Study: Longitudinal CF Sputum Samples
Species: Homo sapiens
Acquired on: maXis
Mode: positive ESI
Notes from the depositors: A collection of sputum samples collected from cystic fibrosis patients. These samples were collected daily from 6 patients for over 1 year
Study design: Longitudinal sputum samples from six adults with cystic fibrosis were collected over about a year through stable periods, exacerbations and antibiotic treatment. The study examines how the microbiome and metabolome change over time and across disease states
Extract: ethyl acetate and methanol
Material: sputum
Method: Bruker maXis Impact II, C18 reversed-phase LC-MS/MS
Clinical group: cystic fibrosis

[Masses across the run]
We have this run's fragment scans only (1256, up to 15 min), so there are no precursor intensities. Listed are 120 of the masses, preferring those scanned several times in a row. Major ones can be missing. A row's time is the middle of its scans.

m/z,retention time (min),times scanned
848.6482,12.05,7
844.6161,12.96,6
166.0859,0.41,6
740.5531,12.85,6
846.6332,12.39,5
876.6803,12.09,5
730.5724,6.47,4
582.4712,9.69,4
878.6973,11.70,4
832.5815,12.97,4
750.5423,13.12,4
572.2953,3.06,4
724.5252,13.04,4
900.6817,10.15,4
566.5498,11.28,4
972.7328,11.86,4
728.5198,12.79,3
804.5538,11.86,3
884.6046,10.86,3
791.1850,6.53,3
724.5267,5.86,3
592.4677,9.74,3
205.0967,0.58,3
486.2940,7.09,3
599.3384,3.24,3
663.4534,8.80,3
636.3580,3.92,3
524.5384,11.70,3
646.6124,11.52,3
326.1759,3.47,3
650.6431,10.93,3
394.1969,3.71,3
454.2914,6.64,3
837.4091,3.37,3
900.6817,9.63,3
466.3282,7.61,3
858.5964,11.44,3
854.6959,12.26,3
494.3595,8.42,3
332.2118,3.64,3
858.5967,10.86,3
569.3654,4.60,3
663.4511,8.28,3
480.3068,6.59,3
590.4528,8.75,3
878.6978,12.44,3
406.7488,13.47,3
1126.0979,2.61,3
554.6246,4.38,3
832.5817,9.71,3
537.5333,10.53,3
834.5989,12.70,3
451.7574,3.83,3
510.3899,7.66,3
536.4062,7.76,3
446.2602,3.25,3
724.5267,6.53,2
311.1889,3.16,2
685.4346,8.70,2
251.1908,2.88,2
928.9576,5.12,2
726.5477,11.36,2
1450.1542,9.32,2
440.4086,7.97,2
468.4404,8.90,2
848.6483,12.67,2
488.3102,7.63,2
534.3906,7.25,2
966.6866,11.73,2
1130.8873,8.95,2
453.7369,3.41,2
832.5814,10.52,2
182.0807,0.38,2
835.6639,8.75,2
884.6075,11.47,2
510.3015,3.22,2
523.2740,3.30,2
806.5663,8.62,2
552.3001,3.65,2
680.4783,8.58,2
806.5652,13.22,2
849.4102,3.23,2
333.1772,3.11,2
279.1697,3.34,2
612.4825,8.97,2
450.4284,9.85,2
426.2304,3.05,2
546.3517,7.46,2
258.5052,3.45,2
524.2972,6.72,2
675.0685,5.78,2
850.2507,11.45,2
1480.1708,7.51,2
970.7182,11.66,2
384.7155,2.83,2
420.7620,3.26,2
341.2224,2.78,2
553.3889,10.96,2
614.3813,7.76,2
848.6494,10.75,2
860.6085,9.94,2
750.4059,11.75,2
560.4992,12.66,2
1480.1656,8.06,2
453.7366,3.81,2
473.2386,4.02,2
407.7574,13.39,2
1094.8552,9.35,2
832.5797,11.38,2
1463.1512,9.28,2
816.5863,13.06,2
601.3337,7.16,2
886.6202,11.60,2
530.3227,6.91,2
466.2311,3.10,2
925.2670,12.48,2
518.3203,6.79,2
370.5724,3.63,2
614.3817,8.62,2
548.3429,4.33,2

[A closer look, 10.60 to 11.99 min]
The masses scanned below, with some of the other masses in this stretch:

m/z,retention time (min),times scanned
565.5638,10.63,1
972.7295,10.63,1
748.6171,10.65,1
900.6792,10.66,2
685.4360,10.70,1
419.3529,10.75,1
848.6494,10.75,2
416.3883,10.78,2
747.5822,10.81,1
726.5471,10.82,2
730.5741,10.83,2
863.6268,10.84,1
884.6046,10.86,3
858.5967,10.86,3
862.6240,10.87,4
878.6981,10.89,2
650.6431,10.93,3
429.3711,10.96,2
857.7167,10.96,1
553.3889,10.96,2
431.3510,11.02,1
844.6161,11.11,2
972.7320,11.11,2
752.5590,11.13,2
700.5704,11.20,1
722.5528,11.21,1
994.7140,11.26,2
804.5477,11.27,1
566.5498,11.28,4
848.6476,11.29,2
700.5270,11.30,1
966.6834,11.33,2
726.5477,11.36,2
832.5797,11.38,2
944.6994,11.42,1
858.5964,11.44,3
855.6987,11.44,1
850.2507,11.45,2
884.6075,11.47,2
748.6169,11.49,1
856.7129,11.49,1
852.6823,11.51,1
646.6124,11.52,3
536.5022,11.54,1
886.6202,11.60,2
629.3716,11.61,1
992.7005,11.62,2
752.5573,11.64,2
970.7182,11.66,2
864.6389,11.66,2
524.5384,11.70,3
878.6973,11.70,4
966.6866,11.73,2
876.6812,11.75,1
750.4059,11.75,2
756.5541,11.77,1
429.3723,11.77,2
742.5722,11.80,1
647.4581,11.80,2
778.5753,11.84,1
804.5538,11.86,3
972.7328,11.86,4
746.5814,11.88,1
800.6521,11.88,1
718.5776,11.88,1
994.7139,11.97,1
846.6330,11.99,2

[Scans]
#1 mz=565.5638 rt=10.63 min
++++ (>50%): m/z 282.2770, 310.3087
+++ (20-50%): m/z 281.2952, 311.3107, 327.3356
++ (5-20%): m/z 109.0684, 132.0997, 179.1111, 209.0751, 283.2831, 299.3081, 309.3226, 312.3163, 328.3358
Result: Tentative composition C36H73N2O2+. This scan alone may not settle the call. Estimated probability 0.66.
Ranked candidates for C36H72N2O2 [M+H]+:
  N-[2-(hexadecanoylamino)ethyl]octadecanamide, CCCCCCCCCCCCCCCCCC(=O)NCCNC(=O)CCCCCCCCCCCCCCC: 48%
  none of these: 52%

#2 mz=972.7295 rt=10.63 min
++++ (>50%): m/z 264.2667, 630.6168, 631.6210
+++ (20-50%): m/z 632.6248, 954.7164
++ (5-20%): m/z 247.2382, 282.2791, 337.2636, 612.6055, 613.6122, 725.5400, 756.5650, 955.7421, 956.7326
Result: C54H102NO13+; most likely C54H101NO13 as [M+H]+. No structure assigned.

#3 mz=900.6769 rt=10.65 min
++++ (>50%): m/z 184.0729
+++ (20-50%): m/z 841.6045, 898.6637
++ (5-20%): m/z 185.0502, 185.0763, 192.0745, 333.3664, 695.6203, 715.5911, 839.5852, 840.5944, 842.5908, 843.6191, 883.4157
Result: Tentative composition C52H96NNaO7P+. Another ion of the same compound would help confirm this. Estimated probability 0.59.

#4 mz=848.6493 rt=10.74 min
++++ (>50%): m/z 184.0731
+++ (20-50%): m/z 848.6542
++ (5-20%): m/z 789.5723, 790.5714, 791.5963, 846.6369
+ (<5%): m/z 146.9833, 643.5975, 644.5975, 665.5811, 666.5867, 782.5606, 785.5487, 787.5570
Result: Tentatively the lipid PC O-42:6 (C50H90NO7P, [M+H]+). This scan alone may not settle the call. Estimated probability 0.66.

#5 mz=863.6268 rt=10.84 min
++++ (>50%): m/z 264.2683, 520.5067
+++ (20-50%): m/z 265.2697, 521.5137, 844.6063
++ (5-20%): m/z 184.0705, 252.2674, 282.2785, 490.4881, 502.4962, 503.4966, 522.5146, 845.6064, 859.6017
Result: Probably Hex2Cer 34:1;O2, C46H87NO13, as [M+H]+. The selected precursor is its M+1 isotope peak. Estimated probability 0.81.

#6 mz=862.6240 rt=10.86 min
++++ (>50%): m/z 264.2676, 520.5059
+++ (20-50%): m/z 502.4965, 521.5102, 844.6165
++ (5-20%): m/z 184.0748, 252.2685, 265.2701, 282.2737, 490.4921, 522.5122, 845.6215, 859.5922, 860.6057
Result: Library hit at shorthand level: Hex2Cer 18:1;O2/16:0 | C46H87NO13 | [M+H]+. Class: dihexosylceramide.

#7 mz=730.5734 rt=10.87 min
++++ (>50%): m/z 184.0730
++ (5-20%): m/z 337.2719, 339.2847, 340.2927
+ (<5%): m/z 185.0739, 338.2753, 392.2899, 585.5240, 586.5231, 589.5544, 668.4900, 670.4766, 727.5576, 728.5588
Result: The ion is C41H81NO7P+. Estimated probability 1.00. Class: Glycerophospholipids.

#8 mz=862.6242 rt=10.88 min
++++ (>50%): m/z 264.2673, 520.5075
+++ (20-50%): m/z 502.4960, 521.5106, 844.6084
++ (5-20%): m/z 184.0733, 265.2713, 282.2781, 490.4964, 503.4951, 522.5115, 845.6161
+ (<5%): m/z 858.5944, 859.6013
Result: Characteristic ions: 264.2673 d18:1 sphingoid base. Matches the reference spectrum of Hex2Cer 18:1;O2/16:0: C46H87NO13, ion [M+H]+. Belongs to dihexosylceramide.

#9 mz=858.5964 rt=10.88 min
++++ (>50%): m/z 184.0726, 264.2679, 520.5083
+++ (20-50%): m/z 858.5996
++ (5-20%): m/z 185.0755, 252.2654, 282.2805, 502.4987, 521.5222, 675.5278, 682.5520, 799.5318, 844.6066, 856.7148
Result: Tentative composition C50H85NO8P+. This scan alone may not settle the call. Estimated probability 0.74.

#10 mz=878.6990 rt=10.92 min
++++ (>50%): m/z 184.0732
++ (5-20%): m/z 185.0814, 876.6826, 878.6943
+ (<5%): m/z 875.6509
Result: Level 3: PC O-44:5 | C52H96NO7P | [M+H]+. Sum composition; the individual chains are not resolved.

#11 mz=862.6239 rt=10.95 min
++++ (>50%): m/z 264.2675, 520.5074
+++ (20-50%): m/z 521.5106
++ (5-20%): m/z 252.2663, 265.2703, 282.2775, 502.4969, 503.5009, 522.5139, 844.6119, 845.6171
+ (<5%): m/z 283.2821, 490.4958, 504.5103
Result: Marker ions: 264.2675 d18:1 sphingoid base. Hex2Cer 18:1;O2/16:0, C46H87NO13, [M+H]+ (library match). (dihexosylceramide)

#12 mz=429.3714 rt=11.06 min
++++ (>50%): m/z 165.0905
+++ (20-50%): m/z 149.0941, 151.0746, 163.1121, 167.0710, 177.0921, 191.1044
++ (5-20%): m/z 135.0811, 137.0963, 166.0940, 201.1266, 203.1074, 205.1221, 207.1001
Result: The ion is C29H49O2+. This scan alone may not settle the call. Estimated probability 0.97.

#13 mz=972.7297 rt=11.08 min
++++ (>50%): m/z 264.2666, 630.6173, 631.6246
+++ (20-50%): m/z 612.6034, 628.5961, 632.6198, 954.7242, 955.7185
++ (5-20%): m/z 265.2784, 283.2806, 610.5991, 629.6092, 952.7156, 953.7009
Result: C54H102NO13+; most likely C54H101NO13 as [M+H]+. No structure assigned. Estimated probability 0.92. Class: Sphingolipids.

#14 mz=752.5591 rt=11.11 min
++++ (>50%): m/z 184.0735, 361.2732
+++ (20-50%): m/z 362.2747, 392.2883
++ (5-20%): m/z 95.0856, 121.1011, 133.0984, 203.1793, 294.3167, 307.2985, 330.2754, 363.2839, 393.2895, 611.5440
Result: The ion is C43H79NO7P+. Estimated probability 0.99.

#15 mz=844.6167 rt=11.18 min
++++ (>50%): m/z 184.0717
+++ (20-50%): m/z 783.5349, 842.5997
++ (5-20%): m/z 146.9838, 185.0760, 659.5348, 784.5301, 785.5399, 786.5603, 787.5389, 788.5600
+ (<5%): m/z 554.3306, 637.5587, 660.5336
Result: The ion is C48H88NNaO7P+. Another ion of the same compound would help confirm this. Estimated probability 0.90.

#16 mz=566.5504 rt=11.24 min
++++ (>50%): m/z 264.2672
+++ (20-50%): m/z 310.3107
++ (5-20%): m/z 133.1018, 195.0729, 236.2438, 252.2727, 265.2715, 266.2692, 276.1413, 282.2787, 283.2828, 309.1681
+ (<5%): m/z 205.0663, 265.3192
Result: Assigned ions: 282.2787 C18H36NO+, 264.2672 C18H34N+. Fragments are those of a ceramide. Mass fits Cer 18:1;O2/18:0, C36H71NO3, as [M+H]+.

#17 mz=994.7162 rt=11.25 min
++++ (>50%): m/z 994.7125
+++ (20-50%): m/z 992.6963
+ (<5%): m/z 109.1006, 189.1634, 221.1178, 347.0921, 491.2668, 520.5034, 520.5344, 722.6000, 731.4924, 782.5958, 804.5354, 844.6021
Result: Tentative composition C54H101NNaO13+. Another ion of the same compound would help confirm this.

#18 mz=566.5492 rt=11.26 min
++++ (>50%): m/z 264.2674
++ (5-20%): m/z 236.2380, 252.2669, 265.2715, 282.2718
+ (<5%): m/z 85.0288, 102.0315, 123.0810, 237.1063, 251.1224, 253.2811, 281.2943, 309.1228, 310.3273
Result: C36H72NO3+; most likely C36H71NO3 as [M+H]+. No structure assigned. This scan alone may not settle the call. Estimated probability 0.77.

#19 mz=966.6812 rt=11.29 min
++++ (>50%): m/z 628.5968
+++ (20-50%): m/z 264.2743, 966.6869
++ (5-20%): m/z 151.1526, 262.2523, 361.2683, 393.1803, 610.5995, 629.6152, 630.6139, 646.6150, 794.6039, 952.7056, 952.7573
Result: Tentative composition C54H96NO13+. This scan alone may not settle the call. Estimated probability 0.71.

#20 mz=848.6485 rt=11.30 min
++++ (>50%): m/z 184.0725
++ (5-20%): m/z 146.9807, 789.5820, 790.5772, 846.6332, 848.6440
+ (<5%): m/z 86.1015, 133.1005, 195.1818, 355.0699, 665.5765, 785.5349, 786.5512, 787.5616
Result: Tentatively the lipid PC O-42:6 (C50H90NO7P, [M+H]+). This scan alone may not settle the call. Estimated probability 0.69.

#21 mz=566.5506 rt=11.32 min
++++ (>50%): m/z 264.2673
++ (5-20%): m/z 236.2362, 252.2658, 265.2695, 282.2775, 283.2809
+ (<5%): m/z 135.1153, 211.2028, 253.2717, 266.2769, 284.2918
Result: Peaks explained: 282.2775 C18H36NO+, 264.2673 C18H34N+, 236.2362 C16H30N+. [M+H]+ of Cer 18:1;O2/18:0, C36H71NO3 (rule-based lipid annotation).

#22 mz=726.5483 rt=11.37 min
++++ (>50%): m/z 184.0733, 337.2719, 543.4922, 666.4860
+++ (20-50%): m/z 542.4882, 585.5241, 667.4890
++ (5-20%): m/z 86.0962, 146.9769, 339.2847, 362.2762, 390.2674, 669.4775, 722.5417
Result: Fragments with one fitting formula: 86.0962 C5H12N+.

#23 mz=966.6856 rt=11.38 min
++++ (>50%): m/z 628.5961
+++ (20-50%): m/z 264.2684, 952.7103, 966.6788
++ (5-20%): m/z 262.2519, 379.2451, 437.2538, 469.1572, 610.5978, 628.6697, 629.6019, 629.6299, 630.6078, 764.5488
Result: Fragments: 764.5488 C40H78NO12+, 264.2684 C18H34N+, 262.2519 C18H32N+. Probably Hex2Cer 42:5;O2, C54H95NO13, as [M+H]+. Estimated probability 0.75.

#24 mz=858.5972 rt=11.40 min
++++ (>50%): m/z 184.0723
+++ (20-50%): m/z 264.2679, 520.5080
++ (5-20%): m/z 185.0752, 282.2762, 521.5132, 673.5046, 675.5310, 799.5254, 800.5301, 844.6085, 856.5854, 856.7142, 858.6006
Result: Tentative composition C48H86NNaO8P+. Estimated probability 0.73. Class: Glycerophospholipids. This scan alone may not settle the call.

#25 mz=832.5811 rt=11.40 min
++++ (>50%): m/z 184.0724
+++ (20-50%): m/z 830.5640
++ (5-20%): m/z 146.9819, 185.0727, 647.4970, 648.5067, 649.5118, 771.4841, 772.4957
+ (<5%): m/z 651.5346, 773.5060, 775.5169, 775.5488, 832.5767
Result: C48H83NO8P+; most likely C48H82NO8P as [M+H]+. No structure assigned. Estimated probability 0.85. Class: Glycerophospholipids. This scan alone may not settle the call.

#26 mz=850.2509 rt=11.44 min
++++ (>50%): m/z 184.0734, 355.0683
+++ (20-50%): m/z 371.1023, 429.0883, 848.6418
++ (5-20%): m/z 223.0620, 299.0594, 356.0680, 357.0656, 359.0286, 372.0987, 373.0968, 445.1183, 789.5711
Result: Reads as siloxane background ion. This scan alone may not settle the call. Estimated probability 0.93.

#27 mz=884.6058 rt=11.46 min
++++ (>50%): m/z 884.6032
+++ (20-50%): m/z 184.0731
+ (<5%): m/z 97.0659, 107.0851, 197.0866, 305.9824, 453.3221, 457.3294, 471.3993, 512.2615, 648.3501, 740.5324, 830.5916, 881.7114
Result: Fragments with one fitting formula: 107.0851 C8H11+.

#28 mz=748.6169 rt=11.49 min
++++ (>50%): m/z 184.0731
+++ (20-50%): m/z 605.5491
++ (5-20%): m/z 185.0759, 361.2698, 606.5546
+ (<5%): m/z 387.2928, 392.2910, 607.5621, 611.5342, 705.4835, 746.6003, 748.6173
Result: [M+H]+ of PC O-34:0, C42H86NO7P (rule-based lipid annotation).

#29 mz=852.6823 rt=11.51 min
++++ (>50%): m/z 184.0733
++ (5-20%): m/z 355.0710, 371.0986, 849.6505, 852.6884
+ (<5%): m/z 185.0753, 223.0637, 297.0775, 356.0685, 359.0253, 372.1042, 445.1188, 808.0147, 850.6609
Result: ether phosphatidylcholine; PC O-42:4; C50H94NO7P; [M+H]+.

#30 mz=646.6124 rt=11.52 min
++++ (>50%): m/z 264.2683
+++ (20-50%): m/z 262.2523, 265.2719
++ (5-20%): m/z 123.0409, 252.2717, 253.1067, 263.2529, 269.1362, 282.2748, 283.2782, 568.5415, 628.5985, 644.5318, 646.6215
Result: Fragments: 568.5415 C39H70NO+, 264.2683 C18H34N+, 262.2523 C18H32N+. C42H80NO3+; most likely C42H79NO3 as [M+H]+. No structure assigned. Estimated probability 0.98. Class: Sphingolipids.

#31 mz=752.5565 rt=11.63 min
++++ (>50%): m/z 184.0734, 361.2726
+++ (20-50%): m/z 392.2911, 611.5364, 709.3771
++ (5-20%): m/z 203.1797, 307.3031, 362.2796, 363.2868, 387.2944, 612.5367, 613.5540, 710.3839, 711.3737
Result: Assigned ions: 613.5540 C41H73O3+, 611.5364 C41H71O3+, 392.2911 C20H43NO4P+, 362.2796 C19H41NO3P+, 361.2726 C23H37O3+, 203.1797 C15H23+. The ion is C43H79NO7P+. Estimated probability 0.99. Class: Glycerophospholipids.

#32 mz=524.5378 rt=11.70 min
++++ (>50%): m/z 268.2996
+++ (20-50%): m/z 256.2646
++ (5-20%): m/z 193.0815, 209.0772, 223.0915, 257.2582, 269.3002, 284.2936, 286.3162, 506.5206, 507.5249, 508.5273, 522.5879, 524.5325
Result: The ion is C34H70NO2+. Estimated probability 0.90.

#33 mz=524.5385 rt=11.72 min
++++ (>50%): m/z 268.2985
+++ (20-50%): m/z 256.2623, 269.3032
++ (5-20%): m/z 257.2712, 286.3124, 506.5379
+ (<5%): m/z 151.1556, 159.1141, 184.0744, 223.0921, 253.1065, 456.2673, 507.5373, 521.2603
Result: Peaks explained: 268.2985 C18H38N+, 256.2623 C16H34NO+. C34H70NO2+; most likely C34H69NO2 as [M+H]+. No structure assigned. Estimated probability 0.93.
Ranked candidates for C34H69NO2 [M+H]+:
  N-[(2S,3R)-3-hydroxyoctadecan-2-yl]hexadecanamide, CCCCCCCCCCCCCCCC(=O)NC(C)C(O)CCCCCCCCCCCCCCC: 11%
  none of these: 89%

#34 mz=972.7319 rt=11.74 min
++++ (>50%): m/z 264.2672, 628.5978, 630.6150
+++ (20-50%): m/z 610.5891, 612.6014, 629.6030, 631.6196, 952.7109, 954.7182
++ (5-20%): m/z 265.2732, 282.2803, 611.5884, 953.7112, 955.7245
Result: C54H102NO13+; most likely C54H101NO13 as [M+H]+. No structure assigned. Estimated probability 0.97. Class: Sphingolipids.

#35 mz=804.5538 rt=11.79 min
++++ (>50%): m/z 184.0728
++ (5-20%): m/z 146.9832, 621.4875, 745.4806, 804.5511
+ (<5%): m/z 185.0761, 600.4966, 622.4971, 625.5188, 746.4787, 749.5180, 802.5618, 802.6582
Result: Assigned ions: 745.4806 C43H70O8P+, 621.4875 C41H65O4+. [M+H]+ of PC 38:7, C46H78NO8P. Estimated probability 0.92.

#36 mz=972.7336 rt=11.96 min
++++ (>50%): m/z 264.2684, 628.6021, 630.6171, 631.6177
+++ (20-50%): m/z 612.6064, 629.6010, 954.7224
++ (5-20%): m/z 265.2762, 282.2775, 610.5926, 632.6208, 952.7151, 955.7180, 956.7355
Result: Fragment formulas: 954.7224 C54H100NO12+, 630.6171 C42H80NO2+, 628.6021 C42H78NO2+, 612.6064 C42H78NO+, 610.5926 C42H76NO+, 264.2684 C18H34N+. C54H102NO13+; most likely C54H101NO13 as [M+H]+. No structure assigned. Estimated probability 0.97.

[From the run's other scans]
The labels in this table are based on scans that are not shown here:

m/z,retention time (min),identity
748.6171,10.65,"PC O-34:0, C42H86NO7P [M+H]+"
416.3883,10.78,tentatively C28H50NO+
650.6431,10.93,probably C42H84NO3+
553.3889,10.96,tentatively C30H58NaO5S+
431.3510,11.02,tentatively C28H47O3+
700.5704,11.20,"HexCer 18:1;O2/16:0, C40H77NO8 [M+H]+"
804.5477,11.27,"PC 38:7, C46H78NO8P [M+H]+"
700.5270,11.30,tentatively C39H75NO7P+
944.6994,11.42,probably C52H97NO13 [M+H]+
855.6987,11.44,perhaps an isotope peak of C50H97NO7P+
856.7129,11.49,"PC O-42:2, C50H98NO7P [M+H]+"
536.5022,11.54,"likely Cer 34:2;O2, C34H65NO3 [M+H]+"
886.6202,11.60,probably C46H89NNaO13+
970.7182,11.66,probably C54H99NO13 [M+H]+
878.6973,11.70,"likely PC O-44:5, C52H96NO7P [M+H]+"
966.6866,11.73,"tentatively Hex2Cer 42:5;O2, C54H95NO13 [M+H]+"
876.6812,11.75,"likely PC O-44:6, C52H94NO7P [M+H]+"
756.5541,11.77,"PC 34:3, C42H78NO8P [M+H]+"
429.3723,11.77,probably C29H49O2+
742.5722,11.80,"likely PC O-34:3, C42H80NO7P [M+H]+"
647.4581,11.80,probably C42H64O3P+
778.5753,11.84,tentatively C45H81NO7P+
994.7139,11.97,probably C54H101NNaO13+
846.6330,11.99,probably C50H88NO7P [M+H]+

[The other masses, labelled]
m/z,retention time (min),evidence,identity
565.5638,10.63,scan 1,tentatively C36H73N2O2+
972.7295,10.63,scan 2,probably C54H101NO13 [M+H]+
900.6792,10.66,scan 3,tentatively C52H96NNaO7P+
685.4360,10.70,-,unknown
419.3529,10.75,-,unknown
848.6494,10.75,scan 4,"tentatively PC O-42:6, C50H90NO7P [M+H]+"
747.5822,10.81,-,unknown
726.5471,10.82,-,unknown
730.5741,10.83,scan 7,C41H81NO7P+
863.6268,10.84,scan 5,perhaps an isotope peak of C46H88NO13+
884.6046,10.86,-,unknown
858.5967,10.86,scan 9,tentatively C50H85NO8P+
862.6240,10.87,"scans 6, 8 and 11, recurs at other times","putatively Hex2Cer 18:1;O2/16:0, C46H87NO13 [M+H]+ (perhaps background, or a peak's tail)"
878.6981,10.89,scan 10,"PC O-44:5, C52H96NO7P [M+H]+"
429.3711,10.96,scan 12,probably C29H49O2+
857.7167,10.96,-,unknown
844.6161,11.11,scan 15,probably C48H88NNaO7P+
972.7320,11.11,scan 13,probably C54H101NO13 [M+H]+
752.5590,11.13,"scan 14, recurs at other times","C43H79NO7P+ (perhaps background, or a peak's tail)"
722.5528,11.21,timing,probably [M+Na]+ of the molecule that gives 700.5704 (HexCer 18:1;O2/16:0)
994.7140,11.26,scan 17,tentatively C54H101NNaO13+
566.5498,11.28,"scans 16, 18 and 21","Cer 18:1;O2/18:0, C36H71NO3 [M+H]+"
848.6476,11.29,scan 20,"tentatively PC O-42:6, C50H90NO7P [M+H]+"
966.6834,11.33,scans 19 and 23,"likely Hex2Cer 42:5;O2, C54H95NO13 [M+H]+"
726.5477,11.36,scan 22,unknown
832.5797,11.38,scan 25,probably C48H82NO8P [M+H]+
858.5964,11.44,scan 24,tentatively C48H86NNaO8P+
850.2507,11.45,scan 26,probably a siloxane background ion
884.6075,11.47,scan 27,unknown
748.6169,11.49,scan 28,"PC O-34:0, C42H86NO7P [M+H]+"
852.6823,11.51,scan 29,"PC O-42:4, C50H94NO7P [M+H]+"
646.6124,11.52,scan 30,probably C42H79NO3 [M+H]+
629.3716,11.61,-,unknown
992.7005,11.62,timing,probably [M+Na]+ of the molecule that gives 970.7182 (C54H99NO13)
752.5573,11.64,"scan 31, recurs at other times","C43H79NO7P+ (perhaps background, or a peak's tail)"
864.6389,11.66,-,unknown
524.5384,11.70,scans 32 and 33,probably C34H69NO2 [M+H]+
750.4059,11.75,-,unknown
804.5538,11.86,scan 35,"PC 38:7, C46H78NO8P [M+H]+"
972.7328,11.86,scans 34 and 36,probably C54H101NO13 [M+H]+
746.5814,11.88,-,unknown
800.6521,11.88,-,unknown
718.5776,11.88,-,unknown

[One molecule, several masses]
- At 11.20 min, 2 masses probably come from one molecule, HexCer 18:1;O2/16:0 (C40H77NO8): 700.5704 [M+H]+ and 722.5528 [M+Na]+.
- At 11.66 min, 2 masses probably come from one molecule, C54H99NO13: 970.7182 [M+H]+ and 992.7005 [M+Na]+.